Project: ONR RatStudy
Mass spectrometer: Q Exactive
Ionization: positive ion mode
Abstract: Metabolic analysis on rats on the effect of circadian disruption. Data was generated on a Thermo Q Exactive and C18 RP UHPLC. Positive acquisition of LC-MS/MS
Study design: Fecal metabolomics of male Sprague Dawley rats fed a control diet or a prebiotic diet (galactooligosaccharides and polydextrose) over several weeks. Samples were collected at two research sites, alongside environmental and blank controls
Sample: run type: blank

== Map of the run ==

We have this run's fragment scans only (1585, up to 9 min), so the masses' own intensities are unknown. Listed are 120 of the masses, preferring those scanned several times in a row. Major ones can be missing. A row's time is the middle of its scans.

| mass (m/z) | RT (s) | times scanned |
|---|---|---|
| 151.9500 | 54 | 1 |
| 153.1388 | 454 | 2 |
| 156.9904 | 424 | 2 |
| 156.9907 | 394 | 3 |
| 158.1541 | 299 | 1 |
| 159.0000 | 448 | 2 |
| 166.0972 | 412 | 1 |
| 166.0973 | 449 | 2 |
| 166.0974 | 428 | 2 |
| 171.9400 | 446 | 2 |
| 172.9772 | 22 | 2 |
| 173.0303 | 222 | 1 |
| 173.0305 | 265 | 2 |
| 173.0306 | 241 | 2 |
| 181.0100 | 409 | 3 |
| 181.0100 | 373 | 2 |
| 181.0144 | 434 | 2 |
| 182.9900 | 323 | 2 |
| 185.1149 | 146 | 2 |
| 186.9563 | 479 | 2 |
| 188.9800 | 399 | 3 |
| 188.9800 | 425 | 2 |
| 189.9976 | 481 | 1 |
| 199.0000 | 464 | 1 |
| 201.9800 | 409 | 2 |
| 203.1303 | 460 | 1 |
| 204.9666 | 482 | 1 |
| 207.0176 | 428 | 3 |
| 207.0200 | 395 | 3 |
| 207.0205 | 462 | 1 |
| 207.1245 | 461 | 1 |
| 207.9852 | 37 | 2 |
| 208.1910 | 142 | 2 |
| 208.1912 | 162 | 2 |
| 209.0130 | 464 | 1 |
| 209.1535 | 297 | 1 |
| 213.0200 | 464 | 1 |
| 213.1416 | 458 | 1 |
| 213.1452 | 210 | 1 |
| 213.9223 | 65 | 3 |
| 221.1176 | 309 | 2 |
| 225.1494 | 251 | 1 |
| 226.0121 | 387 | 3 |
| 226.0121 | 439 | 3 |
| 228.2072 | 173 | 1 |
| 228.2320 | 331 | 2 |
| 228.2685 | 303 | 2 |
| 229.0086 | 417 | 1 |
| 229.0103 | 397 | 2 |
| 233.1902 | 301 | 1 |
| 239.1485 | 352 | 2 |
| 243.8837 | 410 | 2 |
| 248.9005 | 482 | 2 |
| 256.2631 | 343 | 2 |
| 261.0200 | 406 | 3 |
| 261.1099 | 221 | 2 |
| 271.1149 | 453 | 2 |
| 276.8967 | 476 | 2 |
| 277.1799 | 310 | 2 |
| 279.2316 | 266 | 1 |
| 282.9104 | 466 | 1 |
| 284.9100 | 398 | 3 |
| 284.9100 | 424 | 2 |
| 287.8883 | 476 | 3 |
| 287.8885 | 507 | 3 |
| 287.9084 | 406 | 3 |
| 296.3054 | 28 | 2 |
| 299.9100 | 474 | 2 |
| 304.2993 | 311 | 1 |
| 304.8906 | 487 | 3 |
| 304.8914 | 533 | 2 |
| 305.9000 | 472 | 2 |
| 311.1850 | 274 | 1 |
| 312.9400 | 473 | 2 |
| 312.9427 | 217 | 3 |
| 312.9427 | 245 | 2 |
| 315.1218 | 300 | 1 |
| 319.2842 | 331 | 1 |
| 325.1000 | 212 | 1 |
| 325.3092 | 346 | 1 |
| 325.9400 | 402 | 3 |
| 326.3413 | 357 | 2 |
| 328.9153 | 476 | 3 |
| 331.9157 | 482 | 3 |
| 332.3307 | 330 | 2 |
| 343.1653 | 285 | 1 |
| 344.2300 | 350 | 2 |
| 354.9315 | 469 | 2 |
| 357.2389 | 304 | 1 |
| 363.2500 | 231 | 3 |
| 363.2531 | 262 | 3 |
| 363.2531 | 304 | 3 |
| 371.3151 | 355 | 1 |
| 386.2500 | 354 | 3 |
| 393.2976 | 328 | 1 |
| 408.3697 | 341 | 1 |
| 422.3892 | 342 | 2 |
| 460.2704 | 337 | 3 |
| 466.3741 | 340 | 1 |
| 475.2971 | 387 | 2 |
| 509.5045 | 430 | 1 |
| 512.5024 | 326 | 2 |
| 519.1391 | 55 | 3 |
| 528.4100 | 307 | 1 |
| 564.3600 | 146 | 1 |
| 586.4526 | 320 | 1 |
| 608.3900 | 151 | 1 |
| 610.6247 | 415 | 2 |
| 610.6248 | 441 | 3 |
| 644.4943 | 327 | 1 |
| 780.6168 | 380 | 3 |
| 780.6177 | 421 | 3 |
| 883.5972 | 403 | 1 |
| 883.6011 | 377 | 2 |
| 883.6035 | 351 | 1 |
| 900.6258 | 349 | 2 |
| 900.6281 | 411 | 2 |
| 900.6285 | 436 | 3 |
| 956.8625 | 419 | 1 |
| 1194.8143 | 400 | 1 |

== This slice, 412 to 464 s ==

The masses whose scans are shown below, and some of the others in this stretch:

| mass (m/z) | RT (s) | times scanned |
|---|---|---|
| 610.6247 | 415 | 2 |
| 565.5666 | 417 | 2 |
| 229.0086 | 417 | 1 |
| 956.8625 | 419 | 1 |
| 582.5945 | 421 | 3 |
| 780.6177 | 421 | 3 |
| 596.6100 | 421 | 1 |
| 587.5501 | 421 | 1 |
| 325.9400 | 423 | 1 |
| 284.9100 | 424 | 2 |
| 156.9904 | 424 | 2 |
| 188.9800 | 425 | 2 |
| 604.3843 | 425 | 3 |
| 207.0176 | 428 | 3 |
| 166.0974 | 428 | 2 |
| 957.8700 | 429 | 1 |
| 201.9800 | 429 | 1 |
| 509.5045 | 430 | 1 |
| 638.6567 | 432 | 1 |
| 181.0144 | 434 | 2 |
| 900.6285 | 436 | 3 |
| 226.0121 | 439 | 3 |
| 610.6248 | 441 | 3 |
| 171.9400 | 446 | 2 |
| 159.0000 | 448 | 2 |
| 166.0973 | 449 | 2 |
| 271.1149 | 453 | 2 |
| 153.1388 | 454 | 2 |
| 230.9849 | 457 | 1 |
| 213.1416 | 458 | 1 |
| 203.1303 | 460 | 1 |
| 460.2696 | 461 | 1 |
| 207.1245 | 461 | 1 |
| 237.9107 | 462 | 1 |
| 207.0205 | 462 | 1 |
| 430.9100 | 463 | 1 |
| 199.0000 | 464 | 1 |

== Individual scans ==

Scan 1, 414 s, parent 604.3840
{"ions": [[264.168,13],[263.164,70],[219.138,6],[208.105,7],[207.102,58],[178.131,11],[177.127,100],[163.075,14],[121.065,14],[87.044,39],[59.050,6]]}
Likely Cc1cc(CCC(=O)OCCOCCOCCOC(=O)CCc2cc(C)c(O)c(C(C)(C)C)c2)cc(C(C)(C)C)c1O (C34H50O8, [M+NH4]+). Class: Benzene and substituted derivatives.
Structure candidates for C34H50O8 [M+NH4]+, most likely first:
- 0.85 Cc1cc(CCC(=O)OCCOCCOCCOC(=O)CCc2cc(C)c(O)c(C(C)(C)C)c2)cc(C(C)(C)C)c1O
- 0.15 something else
Annotated peaks:
- 59.050: C3H7O+
- 87.044: C4H7O2+
- 121.065: C8H9O+
- 163.075: C10H11O2+
- 177.127: C12H17O+ (piece *Cc1cc(C)c(O)c(C(C)(C)C)c1)
- 207.102: C12H15O3+
- 219.138: C14H19O2+ (piece *C(=O)CCc1cc(C)c(O)c(C(C)(C)C)c1)
- 263.164: C16H23O3+ (piece *CCOC(=O)CCc1cc(C)c(O)c(C(C)(C)C)c1)

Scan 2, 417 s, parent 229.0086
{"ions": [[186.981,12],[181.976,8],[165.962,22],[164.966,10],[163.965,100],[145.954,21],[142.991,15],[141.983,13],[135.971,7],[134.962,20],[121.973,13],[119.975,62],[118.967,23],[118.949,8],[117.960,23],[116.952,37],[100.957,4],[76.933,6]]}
Likely inorganic or metal-containing ion.

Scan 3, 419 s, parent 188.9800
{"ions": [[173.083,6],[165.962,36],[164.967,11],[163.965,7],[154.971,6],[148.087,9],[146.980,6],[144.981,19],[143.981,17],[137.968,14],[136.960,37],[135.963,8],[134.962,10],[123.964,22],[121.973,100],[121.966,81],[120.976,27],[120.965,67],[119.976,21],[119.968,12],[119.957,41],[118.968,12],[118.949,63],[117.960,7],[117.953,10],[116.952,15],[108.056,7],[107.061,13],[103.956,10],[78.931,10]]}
Likely inorganic or metal-containing ion.

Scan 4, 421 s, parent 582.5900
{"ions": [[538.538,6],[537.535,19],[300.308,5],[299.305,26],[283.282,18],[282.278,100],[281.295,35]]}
Best ion formula, uncertain: C36H76N3O2+.
Structure candidates for C36H72N2O2 [M+NH4]+, most likely first:
- 0.16 N-[2-(hexadecanoylamino)ethyl]octadecanamide, CCCCCCCCCCCCCCCCCC(=O)NCCNC(=O)CCCCCCCCCCCCCCC
- 0.84 something else
Annotated peaks:
- 281.295: C18H37N2+
- 282.278: C18H36NO+
- 299.305: C18H39N2O+
- 537.535: C34H69N2O2+ (C2H7N lost)

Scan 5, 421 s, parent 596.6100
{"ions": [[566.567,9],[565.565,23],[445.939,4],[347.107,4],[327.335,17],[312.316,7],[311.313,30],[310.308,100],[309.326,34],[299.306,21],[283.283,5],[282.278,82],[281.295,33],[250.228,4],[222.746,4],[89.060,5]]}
[M+NH4]+ of C37H74N2O2; a weak lead is N-[2-(heptadecanoylamino)ethyl]octadecanamide, CCCCCCCCCCCCCCCCCC(=O)NCCNC(=O)CCCCCCCCCCCCCCCC or something close to it.
Annotated peaks:
- 250.228: C15H28N3+
- 281.295: C18H37N2+
- 282.278: C18H36NO+
- 299.306: C18H39N2O+
- 309.326: C20H41N2+
- 310.308: C20H40NO+
- 327.335: C20H43N2O+
- 565.565: C36H73N2O2+ (CH5N lost)

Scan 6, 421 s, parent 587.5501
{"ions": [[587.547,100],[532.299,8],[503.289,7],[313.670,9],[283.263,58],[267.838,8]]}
[M+Na]+ of C36H72N2O2; a weak lead is N-[2-(hexadecanoylamino)ethyl]octadecanamide, CCCCCCCCCCCCCCCCCC(=O)NCCNC(=O)CCCCCCCCCCCCCCC or something close to it. This ion alone may not settle the call.
Annotated peaks:
- 283.263: C18H35O2+
- 587.547: C36H72N2NaO2+ precursor

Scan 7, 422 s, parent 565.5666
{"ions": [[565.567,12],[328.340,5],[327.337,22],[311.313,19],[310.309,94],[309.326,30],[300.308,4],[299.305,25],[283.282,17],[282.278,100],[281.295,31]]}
Likely N-[2-(hexadecanoylamino)ethyl]octadecanamide, CCCCCCCCCCCCCCCCCC(=O)NCCNC(=O)CCCCCCCCCCCCCCC or a close isomer (C36H72N2O2, [M+H]+). Class: Fatty Acyls.
Annotated peaks:
- 281.295: C18H37N2+
- 282.278: C18H36NO+
- 299.305: C18H39N2O+
- 309.326: C20H41N2+
- 310.309: C20H40NO+
- 327.337: C20H43N2O+
- 565.567: C36H73N2O2+ precursor

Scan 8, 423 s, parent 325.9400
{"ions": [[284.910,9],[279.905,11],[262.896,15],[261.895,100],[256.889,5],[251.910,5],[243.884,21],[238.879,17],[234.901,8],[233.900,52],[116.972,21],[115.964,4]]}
Likely inorganic or metal-containing ion.

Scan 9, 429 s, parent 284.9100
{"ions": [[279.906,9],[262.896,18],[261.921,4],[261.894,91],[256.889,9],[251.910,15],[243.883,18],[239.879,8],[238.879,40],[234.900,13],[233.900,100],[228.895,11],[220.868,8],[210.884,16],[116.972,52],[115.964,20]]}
Likely inorganic or metal-containing ion.

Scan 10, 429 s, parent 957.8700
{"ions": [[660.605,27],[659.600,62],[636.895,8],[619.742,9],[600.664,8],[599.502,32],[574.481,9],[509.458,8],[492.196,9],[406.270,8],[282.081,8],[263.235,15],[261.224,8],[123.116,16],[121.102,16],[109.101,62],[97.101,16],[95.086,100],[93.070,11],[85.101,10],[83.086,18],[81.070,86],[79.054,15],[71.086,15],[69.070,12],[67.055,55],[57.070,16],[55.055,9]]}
Best ion formula, uncertain: C61H114NO6+.

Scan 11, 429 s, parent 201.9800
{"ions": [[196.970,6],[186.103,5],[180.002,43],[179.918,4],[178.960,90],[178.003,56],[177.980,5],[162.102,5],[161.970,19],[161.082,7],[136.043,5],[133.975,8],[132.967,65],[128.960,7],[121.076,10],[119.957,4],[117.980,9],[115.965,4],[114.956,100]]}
Likely inorganic or metal-containing ion.

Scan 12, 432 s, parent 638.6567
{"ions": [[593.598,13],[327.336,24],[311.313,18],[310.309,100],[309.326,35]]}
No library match. Candidate ion formulas, none certain: C40H84N3O2+ 0.10. Precursor loses C2H7N to 593.598.

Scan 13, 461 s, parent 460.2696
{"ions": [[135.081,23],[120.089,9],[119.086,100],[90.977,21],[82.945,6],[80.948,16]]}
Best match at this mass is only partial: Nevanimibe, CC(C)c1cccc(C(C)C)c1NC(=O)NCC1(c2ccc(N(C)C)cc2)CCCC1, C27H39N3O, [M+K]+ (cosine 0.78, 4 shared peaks). Formula: undetermined. Small ions: 119.086 C9H11+.

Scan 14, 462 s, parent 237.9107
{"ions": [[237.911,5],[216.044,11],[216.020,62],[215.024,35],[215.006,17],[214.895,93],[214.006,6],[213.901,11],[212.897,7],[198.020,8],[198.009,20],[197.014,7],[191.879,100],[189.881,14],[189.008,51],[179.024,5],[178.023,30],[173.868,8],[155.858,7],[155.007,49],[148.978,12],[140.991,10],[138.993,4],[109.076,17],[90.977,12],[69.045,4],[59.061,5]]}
Likely inorganic or metal-containing ion. This scan alone may not settle the call.

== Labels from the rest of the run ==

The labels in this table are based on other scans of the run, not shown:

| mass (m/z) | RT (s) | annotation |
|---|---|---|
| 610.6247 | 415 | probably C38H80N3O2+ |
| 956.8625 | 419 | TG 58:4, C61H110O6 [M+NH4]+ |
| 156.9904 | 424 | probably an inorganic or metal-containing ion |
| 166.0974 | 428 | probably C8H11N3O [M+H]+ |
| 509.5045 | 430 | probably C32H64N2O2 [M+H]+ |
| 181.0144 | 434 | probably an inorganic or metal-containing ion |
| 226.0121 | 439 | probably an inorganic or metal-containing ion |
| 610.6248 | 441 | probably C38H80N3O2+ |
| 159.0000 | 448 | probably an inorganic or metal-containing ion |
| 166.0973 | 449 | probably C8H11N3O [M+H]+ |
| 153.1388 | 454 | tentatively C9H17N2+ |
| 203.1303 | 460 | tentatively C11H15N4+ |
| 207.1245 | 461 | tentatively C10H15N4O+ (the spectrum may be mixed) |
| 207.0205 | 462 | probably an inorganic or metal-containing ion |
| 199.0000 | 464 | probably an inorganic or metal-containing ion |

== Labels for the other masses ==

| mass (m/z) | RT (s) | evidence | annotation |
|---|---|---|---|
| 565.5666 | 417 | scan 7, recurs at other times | likely N-[2-(hexadecanoylamino)ethyl]octadecanamide or an isomer, C36H72N2O2 [M+H]+, usually a lab contaminant (perhaps background, or a peak's tail) |
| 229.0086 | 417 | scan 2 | probably an inorganic or metal-containing ion |
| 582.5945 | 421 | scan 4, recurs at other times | tentatively C36H76N3O2+ (perhaps background, or a peak's tail) |
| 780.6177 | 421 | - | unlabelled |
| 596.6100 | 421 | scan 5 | tentatively N-[2-(heptadecanoylamino)ethyl]octadecanamide or an isomer, C37H74N2O2 [M+NH4]+, usually a lab contaminant |
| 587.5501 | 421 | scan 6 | tentatively N-[2-(hexadecanoylamino)ethyl]octadecanamide or an isomer, C36H72N2O2 [M+Na]+, usually a lab contaminant |
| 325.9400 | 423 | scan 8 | probably an inorganic or metal-containing ion |
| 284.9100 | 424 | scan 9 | probably an inorganic or metal-containing ion |
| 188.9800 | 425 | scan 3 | probably an inorganic or metal-containing ion |
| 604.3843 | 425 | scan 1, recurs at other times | likely Cc1cc(CCC(=O)OCCOCCOCCOC(=O)CCc2cc(C)c(O)c(C(C)(C)C)c2)cc(C(C)(C)C)c1O, C34H50O8 [M+NH4]+, usually a lab contaminant (perhaps background, or a peak's tail) |
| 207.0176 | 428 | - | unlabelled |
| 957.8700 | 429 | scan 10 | perhaps an isotope peak of C61H114NO6+ |
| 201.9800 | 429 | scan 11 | probably an inorganic or metal-containing ion |
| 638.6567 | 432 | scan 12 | unlabelled |
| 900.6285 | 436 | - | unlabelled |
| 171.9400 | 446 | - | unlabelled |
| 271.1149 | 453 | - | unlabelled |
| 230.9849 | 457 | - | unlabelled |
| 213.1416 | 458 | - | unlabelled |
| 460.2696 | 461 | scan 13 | unlabelled |
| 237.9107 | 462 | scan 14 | probably an inorganic or metal-containing ion |
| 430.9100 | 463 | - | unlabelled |